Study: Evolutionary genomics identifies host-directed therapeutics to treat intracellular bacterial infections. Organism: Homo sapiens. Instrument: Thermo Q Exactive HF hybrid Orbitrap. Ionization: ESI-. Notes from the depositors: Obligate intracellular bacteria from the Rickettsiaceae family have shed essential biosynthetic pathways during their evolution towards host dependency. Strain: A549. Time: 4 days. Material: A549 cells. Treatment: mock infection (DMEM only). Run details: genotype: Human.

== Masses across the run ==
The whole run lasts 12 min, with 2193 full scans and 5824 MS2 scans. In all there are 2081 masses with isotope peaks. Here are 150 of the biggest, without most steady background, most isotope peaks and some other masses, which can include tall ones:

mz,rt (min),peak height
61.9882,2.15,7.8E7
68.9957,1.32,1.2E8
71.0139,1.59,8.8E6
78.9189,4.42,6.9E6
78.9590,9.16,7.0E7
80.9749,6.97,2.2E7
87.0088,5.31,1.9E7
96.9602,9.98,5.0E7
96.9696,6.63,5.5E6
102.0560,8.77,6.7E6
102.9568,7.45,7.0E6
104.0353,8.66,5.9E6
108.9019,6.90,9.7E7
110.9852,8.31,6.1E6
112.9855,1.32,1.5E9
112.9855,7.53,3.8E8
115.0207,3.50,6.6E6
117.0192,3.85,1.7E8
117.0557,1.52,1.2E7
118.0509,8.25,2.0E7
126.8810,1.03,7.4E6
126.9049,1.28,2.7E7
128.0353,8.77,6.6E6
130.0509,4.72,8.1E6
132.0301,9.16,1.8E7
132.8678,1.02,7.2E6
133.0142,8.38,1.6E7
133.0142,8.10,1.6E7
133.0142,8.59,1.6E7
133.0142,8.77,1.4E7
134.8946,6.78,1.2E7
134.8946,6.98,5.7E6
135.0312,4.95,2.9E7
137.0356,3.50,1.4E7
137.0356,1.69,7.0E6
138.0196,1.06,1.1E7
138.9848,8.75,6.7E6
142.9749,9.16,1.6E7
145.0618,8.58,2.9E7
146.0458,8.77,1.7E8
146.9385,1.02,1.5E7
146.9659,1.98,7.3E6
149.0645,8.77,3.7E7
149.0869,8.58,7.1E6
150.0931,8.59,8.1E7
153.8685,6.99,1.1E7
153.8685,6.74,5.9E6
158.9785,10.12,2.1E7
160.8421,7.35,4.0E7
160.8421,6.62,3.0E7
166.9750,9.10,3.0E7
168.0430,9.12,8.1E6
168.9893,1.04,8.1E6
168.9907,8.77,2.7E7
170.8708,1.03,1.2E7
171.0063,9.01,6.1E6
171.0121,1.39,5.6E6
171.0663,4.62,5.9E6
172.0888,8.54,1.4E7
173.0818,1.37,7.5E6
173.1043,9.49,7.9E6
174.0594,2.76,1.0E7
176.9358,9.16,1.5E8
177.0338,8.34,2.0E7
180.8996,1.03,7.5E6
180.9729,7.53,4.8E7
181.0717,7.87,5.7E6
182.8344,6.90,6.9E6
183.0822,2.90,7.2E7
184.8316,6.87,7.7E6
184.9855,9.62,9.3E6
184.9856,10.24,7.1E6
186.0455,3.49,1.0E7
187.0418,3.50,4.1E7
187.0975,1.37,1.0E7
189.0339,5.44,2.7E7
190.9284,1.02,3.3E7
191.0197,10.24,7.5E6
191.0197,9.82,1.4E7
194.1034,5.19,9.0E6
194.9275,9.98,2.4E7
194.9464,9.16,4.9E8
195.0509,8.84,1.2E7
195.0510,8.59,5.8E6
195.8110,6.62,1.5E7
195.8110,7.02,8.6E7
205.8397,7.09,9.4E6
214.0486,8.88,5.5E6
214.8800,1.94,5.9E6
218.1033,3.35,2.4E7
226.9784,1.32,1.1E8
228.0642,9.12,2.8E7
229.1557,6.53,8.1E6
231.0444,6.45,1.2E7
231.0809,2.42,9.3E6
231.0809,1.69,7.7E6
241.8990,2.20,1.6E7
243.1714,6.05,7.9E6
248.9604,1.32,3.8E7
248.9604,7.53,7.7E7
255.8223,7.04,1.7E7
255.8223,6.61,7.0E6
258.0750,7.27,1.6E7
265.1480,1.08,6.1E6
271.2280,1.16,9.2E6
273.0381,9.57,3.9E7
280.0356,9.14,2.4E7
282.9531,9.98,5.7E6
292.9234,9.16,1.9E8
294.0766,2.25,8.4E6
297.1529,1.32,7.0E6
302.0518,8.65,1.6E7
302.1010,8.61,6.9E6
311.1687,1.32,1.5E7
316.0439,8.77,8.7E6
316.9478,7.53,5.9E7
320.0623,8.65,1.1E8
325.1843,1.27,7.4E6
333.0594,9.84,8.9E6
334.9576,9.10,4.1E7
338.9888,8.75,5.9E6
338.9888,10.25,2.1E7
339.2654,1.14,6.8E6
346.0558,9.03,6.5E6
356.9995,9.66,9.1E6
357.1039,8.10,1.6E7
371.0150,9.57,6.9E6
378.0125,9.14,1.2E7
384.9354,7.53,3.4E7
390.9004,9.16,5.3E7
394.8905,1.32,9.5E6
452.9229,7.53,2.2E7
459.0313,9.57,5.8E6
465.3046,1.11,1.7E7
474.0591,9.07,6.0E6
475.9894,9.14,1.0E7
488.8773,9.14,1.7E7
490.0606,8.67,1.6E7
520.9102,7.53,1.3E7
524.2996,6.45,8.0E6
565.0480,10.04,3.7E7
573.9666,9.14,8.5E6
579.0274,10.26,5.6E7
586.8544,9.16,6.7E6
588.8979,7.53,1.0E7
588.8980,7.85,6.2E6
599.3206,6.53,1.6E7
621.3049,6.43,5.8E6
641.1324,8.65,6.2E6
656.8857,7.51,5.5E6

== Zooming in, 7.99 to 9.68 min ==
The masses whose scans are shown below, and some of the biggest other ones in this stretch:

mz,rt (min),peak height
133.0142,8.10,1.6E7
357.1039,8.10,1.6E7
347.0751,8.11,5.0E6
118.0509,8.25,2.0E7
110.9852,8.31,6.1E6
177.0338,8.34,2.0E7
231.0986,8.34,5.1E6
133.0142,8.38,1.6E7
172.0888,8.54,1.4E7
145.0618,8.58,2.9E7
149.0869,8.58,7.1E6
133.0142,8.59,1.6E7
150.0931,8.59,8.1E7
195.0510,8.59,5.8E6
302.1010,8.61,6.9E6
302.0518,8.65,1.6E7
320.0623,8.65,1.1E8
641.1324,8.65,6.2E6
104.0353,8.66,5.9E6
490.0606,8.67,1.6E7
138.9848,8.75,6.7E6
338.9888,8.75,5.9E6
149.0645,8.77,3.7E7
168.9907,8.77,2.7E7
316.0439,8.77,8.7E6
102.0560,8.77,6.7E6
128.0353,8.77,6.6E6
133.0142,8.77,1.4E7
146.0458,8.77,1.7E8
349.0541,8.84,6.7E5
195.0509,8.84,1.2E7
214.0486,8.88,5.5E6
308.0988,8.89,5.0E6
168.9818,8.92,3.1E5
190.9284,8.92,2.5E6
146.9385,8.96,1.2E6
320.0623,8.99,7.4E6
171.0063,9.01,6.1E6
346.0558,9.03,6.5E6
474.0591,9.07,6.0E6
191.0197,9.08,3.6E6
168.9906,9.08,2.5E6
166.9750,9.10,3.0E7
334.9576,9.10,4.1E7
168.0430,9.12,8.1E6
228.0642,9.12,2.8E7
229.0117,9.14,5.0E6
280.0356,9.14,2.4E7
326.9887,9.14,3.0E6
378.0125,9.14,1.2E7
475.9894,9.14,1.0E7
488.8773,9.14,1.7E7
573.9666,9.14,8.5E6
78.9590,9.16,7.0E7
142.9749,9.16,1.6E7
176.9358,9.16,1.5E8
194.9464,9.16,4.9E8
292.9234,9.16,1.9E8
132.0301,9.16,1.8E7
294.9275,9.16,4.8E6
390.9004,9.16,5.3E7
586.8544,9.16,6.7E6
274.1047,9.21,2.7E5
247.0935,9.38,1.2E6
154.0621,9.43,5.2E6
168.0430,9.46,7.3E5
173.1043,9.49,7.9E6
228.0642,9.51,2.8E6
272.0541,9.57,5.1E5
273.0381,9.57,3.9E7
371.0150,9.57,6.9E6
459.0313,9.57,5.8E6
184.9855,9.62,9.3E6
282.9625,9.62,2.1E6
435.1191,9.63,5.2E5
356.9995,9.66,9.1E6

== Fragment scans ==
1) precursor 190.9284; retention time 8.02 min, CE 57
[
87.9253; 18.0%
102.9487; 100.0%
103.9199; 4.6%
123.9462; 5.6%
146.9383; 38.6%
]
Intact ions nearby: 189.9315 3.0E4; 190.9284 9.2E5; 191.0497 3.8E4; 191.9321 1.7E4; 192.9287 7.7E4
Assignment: Likely inorganic or metal-containing ion. Estimated probability 0.80.

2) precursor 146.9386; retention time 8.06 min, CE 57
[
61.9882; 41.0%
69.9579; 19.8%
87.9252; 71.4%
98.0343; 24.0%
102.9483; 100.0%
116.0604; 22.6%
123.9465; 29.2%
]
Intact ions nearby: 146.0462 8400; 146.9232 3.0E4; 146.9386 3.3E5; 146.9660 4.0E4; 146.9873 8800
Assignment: Probably not a sample metabolite as such: iron adduct ion, FeC2H3O4-. Estimated probability 0.96.

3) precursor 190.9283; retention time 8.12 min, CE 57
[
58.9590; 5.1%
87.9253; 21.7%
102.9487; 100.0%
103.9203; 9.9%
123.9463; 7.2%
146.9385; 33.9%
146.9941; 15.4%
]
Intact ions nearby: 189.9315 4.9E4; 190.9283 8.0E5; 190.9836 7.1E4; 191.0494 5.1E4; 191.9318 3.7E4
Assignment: Likely inorganic or metal-containing ion. Estimated probability 0.80.

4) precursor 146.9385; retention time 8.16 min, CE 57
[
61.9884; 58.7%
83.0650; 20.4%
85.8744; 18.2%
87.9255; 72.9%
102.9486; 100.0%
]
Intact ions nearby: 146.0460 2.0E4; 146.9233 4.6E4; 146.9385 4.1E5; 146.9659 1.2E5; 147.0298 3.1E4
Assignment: Likely inorganic or metal-containing ion. Estimated probability 0.80.

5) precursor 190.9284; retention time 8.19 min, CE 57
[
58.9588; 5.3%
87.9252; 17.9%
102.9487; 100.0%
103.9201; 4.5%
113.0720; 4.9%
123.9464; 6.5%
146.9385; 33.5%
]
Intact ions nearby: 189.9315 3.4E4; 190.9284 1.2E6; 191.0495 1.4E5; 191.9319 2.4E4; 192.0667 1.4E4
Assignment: Likely inorganic or metal-containing ion. Estimated probability 0.80.

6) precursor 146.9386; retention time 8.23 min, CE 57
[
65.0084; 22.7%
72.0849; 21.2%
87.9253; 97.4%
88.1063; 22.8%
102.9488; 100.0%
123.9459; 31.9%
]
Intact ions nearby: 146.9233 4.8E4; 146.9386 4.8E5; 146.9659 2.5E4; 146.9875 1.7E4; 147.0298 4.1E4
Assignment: Probably not a sample metabolite as such: iron adduct ion, FeC2H3O4-. Estimated probability 0.96.

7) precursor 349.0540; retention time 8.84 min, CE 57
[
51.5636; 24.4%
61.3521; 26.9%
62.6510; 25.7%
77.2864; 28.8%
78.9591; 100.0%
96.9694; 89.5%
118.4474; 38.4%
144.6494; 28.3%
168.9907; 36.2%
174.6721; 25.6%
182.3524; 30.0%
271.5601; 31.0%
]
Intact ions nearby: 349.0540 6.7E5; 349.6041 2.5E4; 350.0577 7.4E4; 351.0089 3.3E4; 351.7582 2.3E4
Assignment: C9H18O12P-; most likely C9H19O12P as [M-H]-. No structure assigned. Much of the strong signal is not assigned to this ion.

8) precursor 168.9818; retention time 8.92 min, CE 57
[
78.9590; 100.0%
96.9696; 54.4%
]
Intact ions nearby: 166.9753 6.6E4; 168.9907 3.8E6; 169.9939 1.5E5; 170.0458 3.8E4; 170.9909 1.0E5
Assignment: Likely inorganic or metal-containing ion. Estimated probability 0.65. The spectrum may be mixed.

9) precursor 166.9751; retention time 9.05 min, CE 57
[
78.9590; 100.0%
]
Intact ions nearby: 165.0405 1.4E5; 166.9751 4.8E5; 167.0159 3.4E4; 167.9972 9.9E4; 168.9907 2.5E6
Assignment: Composition C3H4O6P-; not identified further. Another ion of the same compound would help confirm this. Estimated probability 0.97.
Peak formulas, by exact mass:
m/z 78.9590 O3P- (loss of C3H4O3)

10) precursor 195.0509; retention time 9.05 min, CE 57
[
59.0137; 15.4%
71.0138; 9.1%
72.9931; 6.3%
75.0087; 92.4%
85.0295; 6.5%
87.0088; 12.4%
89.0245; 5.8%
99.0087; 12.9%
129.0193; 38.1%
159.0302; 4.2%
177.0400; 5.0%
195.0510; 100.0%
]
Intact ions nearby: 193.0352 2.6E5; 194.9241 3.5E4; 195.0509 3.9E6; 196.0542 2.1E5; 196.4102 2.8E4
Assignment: Formula C6H12O7, ion [M-H]-. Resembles Gluconic acid (O=C(O)C(O)C(O)C(O)C(O)CO) but not peak for peak; possibly an isomer.
Peak formulas, by exact mass:
m/z 195.0510 precursor
m/z 177.0400 C6H9O6- (loss of H2O)
m/z 159.0302 C6H7O5- (loss of 2 H2O)
m/z 129.0193 C5H5O4-
m/z 99.0087 C4H3O3-
m/z 89.0245 C3H5O3-
m/z 87.0088 C3H3O3-
m/z 85.0295 C4H5O2-
m/z 75.0087 C2H3O3-
m/z 72.9931 C2HO3-
m/z 71.0138 C3H3O2-
m/z 59.0137 C2H3O2-

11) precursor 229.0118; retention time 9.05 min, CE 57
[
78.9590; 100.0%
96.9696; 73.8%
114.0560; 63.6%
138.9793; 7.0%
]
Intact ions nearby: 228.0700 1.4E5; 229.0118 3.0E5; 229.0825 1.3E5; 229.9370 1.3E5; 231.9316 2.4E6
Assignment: C5H10O8P-; most likely C5H11O8P as [M-H]-. No structure assigned. Estimated probability 0.99.
Ranked candidates for C5H11O8P [M-H]-:
0.36 Ribose-5-phosphate, O=CC(O)C(O)C(O)COP(=O)(O)O
0.11 Ribose 5-phosphate, O=P(O)(O)OCC1OC(O)C(O)C1O
0.53 other
Peak formulas, by exact mass:
m/z 138.9793 C2H4O5P- (loss of C3H6O3)
m/z 96.9696 H2O4P-
m/z 78.9590 O3P-

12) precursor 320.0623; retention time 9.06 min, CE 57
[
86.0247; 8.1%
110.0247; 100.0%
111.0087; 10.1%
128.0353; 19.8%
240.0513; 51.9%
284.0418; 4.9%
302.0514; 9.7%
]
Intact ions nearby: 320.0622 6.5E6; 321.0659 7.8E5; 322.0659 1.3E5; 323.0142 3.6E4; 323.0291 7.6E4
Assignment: Composition C11H14NO10-; not identified further. Estimated probability 1.00. Class: Carboxylic acids and derivatives.
Peak formulas, by exact mass:
m/z 302.0514 C11H12NO9- (loss of H2O)
m/z 284.0418 C11H10NO8- (loss of 2 H2O)
m/z 240.0513 C10H10NO6- (loss of CH4O4)
m/z 128.0353 C5H6NO3-
m/z 111.0087 C5H3O3-
m/z 110.0247 C5H4NO2-
m/z 86.0247 C3H4NO2-

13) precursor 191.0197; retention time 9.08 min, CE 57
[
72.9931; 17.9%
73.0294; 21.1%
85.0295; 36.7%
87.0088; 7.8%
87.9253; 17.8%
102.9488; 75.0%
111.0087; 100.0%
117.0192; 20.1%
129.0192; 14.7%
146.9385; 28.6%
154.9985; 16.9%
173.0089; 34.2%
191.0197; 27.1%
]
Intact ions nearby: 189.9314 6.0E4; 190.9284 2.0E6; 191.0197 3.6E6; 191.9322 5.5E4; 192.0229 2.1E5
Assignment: C6H7O7-; most likely C6H8O7 as [M-H]-. No structure assigned. Estimated probability 1.00.
Ranked candidates for C6H8O7 [M-H]-:
0.28 Citric acid, O=C(O)CC(O)(CC(=O)O)C(=O)O
0.14 Isocitric acid, O=C(O)CC(C(=O)O)C(O)C(=O)O
0.03 2-(dioxiran-3-ylmethyl)-2-hydroxybutanedioic acid, O=C(O)CC(O)(CC1OO1)C(=O)O
0.55 other
Peak formulas, by exact mass:
m/z 191.0197 precursor
m/z 173.0089 C6H5O6- (loss of H2O)
m/z 129.0192 C5H5O4- (loss of CH2O3)
m/z 117.0192 C4H5O4- (loss of C2H2O3)
m/z 111.0087 C5H3O3- (loss of CH4O4)
m/z 87.0088 C3H3O3-
m/z 85.0295 C4H5O2-
m/z 73.0294 C3H5O2-
m/z 72.9931 C2HO3-

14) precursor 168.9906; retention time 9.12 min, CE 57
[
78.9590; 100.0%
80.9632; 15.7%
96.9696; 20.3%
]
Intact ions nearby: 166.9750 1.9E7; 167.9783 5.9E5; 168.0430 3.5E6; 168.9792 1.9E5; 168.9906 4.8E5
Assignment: Composition C3H6O6P-; not identified further. Estimated probability 0.99.
Peak formulas, by exact mass:
m/z 96.9696 H2O4P- (loss of C3H4O2)
m/z 78.9590 O3P- (loss of C3H6O3)

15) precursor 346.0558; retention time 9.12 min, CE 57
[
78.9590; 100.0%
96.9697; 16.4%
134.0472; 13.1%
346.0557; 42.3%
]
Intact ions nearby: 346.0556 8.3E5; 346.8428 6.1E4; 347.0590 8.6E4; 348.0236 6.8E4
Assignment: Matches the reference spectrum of adenosine 5'-monophosphate. Formula C10H14N5O7P, ion [M-H]-, structure Nc1ncnc2c1ncn2C1OC(COP(=O)(O)O)C(O)C1O. The spectrum does not separate it from 3'-AMP (Nc1ncnc2c1ncn2C1OC(CO)C(OP(=O)(O)O)C1O).
Peak formulas, by exact mass:
m/z 346.0557 precursor
m/z 134.0472 C5H4N5-
m/z 96.9697 H2O4P-
m/z 78.9590 O3P-

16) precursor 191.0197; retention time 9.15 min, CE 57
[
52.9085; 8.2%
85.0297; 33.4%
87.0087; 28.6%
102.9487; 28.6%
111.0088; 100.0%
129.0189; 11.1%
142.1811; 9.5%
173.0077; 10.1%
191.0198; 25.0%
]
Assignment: Citric acid, C6H8O7, [M-H]-, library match (level 2). SMILES O=C(O)CC(O)(CC(=O)O)C(=O)O.
Peak formulas, by exact mass:
m/z 191.0198 precursor
m/z 129.0189 C5H5O4- (loss of CH2O3)
m/z 111.0088 C5H3O3- (loss of CH4O4)
m/z 87.0087 C3H3O3-
m/z 85.0297 C4H5O2-

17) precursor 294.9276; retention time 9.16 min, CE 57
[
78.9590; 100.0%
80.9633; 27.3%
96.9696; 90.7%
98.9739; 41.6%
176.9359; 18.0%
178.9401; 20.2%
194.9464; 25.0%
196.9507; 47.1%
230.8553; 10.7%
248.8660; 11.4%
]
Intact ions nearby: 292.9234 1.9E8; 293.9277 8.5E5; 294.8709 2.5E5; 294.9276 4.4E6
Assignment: Likely inorganic or metal-containing ion. Estimated probability 0.80.

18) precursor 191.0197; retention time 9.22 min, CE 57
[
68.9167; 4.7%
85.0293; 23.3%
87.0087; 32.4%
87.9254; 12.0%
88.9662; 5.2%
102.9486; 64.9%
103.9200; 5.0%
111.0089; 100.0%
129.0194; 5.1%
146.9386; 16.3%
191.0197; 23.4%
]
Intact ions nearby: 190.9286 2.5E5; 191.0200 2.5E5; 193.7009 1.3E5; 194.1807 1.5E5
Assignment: Putatively Citric acid (C6H8O7, [M-H]-): O=C(O)CC(O)(CC(=O)O)C(=O)O.
Peak formulas, by exact mass:
m/z 191.0197 precursor
m/z 129.0194 C5H5O4- (loss of CH2O3)
m/z 111.0089 C5H3O3- (loss of CH4O4)
m/z 87.0087 C3H3O3-
m/z 85.0293 C4H5O2-

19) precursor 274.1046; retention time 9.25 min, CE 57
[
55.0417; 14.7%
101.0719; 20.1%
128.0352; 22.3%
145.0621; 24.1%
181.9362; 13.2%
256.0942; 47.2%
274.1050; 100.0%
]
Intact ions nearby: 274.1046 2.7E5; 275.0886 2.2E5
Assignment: Composition C10H16N3O6-; not identified further. Estimated probability 1.00.
Peak formulas, by exact mass:
m/z 274.1050 precursor
m/z 256.0942 C10H14N3O5- (loss of H2O)
m/z 145.0621 C5H9N2O3-
m/z 128.0352 C5H6NO3-
m/z 101.0719 C4H9N2O-

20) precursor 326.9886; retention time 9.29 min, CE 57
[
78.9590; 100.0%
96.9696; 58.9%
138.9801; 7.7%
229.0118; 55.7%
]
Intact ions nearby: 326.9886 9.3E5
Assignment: Composition C5H13O12P2-; not identified further. Estimated probability 0.99.
Peak formulas, by exact mass:
m/z 229.0118 C5H10O8P- (loss of H3PO4)
m/z 138.9801 C2H4O5P-
m/z 96.9696 H2O4P-
m/z 78.9590 O3P-

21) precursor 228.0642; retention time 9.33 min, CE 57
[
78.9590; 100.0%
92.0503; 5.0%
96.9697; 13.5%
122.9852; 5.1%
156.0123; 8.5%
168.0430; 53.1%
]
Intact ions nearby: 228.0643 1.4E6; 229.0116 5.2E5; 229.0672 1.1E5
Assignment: Composition C6H15NO6P-; not identified further. Estimated probability 1.00.
Peak formulas, by exact mass:
m/z 168.0430 C4H11NO4P- (loss of C2H4O2)
m/z 122.9852 C2H4O4P-
m/z 96.9697 H2O4P-
m/z 92.0503 C6H6N-
m/z 78.9590 O3P-

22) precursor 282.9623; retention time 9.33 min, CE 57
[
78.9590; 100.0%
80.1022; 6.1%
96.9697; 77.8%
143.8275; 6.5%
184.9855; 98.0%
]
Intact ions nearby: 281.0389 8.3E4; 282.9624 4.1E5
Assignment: Composition C3H9O11P2-; not identified further. Another ion of the same compound would help confirm this. Estimated probability 0.98.
Peak formulas, by exact mass:
m/z 184.9855 C3H6O7P- (loss of H3PO4)
m/z 96.9697 H2O4P-
m/z 78.9590 O3P-

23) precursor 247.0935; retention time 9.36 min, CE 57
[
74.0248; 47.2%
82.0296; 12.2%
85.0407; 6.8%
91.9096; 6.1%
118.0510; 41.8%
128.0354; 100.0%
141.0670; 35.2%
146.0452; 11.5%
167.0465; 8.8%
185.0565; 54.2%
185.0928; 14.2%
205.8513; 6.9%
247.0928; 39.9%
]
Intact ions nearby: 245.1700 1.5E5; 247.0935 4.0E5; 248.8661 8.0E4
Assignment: Composition C9H15N2O6-; not identified further. Estimated probability 1.00.
Peak formulas, by exact mass:
m/z 247.0928 precursor
m/z 185.0928 C8H13N2O3- (loss of CH2O3)
m/z 185.0565 C7H9N2O4- (loss of C2H6O2)
m/z 167.0465 C7H7N2O3-
m/z 146.0452 C5H8NO4-
m/z 141.0670 C6H9N2O2-
m/z 128.0354 C5H6NO3-
m/z 118.0510 C4H8NO3-
m/z 85.0407 C3H5N2O-
m/z 82.0296 C4H4NO-
m/z 74.0248 C2H4NO2-

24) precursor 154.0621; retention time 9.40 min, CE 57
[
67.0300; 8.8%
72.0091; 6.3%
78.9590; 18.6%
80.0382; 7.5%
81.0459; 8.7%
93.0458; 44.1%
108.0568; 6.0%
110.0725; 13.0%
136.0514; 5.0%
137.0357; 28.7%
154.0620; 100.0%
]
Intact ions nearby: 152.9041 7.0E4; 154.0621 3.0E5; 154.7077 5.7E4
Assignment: C6H9N3O2, seen as [M-H]-. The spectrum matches histidine, NC(Cc1c[nH]cn1)C(=O)O (MSI level 2).
Peak formulas, by exact mass:
m/z 154.0620 precursor
m/z 137.0357 C6H5N2O2- (loss of NH3)
m/z 136.0514 C6H6N3O- (loss of H2O)
m/z 110.0725 C5H8N3- (loss of CO2)
m/z 108.0568 C5H6N3- (loss of CH2O2)
m/z 93.0458 C5H5N2- (loss of CH3NO2)
m/z 81.0459 C4H5N2- (loss of C2H3NO2)
m/z 80.0382 C4H4N2-•
m/z 72.0091 C2H2NO2- (loss of C4H6N2)
m/z 67.0300 C3H3N2- (loss of C3H5NO2)

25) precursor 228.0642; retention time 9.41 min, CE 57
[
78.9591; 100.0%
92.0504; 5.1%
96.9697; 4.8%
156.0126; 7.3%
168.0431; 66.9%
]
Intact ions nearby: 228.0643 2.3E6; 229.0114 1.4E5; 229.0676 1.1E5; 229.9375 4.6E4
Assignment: Composition C6H15NO6P-; not identified further. Estimated probability 1.00.
Peak formulas, by exact mass:
m/z 168.0431 C4H11NO4P- (loss of C2H4O2)
m/z 96.9697 H2O4P-
m/z 92.0504 C6H6N-
m/z 78.9591 O3P-

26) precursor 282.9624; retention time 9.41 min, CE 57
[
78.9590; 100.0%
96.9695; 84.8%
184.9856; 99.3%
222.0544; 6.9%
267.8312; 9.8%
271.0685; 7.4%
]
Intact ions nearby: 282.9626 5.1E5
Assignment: Composition C3H9O11P2-; not identified further. Another ion of the same compound would help confirm this. Estimated probability 0.98.
Peak formulas, by exact mass:
m/z 184.9856 C3H6O7P- (loss of H3PO4)
m/z 96.9695 H2O4P-
m/z 78.9590 O3P-

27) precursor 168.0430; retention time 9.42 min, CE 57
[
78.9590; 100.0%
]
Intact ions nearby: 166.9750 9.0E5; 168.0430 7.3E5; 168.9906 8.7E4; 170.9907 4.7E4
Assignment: C4H11NO4P-; most likely C4H12NO4P as [M-H]-. No structure assigned. Estimated probability 1.00. Class: Organic phosphoric acids and derivatives.
Ranked candidates for C4H12NO4P [M-H]-:
0.46 Demanyl phosphate, CN(C)CCOP(=O)(O)O
0.09 2-(ethylamino)ethyl dihydrogen phosphate, CCNCCOP(=O)(O)O
0.03 (2-amino-2-methylpropyl) dihydrogen phosphate, CC(C)(N)COP(=O)(O)O
0.42 other
Peak formulas, by exact mass:
m/z 78.9590 O3P- (loss of C4H11NO)

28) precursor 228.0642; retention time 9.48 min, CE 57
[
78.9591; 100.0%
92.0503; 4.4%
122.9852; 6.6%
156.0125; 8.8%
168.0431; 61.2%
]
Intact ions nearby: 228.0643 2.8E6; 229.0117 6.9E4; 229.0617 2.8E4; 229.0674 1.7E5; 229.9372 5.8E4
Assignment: Composition C6H15NO6P-; not identified further. Estimated probability 1.00.
Peak formulas, by exact mass:
m/z 168.0431 C4H11NO4P- (loss of C2H4O2)
m/z 122.9852 C2H4O4P-
m/z 92.0503 C6H6N-
m/z 78.9591 O3P-

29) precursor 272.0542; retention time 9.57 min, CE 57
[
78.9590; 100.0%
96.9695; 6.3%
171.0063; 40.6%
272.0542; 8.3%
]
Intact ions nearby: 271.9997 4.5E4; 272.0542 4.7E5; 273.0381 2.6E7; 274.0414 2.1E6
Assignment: Unknown.

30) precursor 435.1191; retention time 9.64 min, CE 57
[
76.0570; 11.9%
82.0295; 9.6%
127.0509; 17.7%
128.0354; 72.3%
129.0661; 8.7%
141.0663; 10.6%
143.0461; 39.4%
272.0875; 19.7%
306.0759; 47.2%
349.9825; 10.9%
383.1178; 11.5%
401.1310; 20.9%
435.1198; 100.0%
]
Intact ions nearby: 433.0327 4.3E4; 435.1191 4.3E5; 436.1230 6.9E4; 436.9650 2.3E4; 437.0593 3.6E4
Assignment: Ranked ion formulas (unconfirmed): C24H20FN2O3S-, score 0.42. Losses from the precursor: H2S to 401.1310, C5H7NO3 to 306.0759.

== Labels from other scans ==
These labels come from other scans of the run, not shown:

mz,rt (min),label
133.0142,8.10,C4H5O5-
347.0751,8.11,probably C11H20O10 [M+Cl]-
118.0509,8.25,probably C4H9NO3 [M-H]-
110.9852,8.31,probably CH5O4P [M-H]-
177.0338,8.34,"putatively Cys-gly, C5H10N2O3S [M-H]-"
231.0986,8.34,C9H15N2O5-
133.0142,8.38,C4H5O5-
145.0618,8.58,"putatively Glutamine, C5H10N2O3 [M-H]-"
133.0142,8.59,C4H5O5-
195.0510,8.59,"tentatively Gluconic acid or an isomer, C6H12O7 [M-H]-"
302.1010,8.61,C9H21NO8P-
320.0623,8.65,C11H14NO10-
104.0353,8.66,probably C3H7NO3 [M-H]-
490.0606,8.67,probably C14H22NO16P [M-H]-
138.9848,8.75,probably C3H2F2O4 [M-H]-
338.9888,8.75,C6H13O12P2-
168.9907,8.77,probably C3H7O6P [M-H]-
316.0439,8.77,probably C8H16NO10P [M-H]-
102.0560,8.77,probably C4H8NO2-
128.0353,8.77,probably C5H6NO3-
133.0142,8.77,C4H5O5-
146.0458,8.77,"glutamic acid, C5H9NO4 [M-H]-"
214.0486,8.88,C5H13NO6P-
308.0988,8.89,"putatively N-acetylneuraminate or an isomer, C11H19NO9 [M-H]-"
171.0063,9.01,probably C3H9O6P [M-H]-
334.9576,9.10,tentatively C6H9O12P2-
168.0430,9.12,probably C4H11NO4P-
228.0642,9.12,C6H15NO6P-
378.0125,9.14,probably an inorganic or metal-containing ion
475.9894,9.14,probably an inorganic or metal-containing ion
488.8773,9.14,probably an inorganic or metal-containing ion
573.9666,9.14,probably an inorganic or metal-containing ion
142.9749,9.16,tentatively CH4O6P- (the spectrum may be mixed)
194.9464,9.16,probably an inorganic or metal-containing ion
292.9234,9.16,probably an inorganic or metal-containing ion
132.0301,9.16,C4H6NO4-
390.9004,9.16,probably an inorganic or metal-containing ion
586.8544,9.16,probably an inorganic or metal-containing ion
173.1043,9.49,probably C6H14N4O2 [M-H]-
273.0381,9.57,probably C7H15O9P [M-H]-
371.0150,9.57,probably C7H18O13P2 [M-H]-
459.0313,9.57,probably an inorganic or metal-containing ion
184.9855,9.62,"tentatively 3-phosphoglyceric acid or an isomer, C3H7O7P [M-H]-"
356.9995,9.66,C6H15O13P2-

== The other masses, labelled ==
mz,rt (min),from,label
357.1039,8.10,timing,probably [M+HCOO]- of the molecule that gives 347.0751 (C11H20O10)
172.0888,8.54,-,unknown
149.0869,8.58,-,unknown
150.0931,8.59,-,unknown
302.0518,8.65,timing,probably [M-H-H2O]- of the molecule that gives 320.0623 (C11H15NO10)
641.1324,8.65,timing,probably [2M-H]- of the molecule that gives 320.0623 (C11H15NO10)
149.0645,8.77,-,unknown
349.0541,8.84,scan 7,probably C9H19O12P [M-H]- (the spectrum may be mixed)
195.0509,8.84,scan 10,"tentatively Gluconic acid or an isomer, C6H12O7 [M-H]-"
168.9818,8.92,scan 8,probably an inorganic or metal-containing ion
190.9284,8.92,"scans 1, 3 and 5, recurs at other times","probably an inorganic or metal-containing ion (perhaps background, or a peak's tail)"
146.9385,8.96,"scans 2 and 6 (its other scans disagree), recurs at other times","probably an iron adduct ion (perhaps background, or a peak's tail)"
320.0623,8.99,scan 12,C11H14NO10-
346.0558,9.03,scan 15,"putatively adenosine 5'-monophosphate or an isomer, C10H14N5O7P [M-H]-"
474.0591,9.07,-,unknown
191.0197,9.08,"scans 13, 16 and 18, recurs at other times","putatively Citric acid, C6H8O7 [M-H]- (perhaps background, or a peak's tail)"
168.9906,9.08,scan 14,C3H6O6P-
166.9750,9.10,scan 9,probably C3H4O6P-
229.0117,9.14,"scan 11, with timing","C5H10O8P-, probably an in-source fragment of the molecule that gives 326.9887 (C5H13O12P2-)"
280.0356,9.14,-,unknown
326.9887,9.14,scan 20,C5H13O12P2-
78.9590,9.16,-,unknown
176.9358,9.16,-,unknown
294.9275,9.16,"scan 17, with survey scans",probably an isotope peak of 292.9234
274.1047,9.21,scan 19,C10H16N3O6-
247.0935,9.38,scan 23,C9H15N2O6-
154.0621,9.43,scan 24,"putatively histidine, C6H9N3O2 [M-H]-"
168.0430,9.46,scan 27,probably C4H12NO4P [M-H]-
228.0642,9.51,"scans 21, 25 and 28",C6H15NO6P-
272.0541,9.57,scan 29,unknown
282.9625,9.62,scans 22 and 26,probably C3H9O11P2-
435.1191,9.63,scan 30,unknown

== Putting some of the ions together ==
- At 8.11 min, 2 masses probably come from one molecule, C11H20O10: 347.0751 [M+Cl]- and 357.1039 [M+HCOO]-.
- At 8.65 min, 3 masses probably come from one molecule, C11H15NO10: 320.0623 [M-H]-, 302.0518 [M-H-H2O]- and 641.1324 [2M-H]-.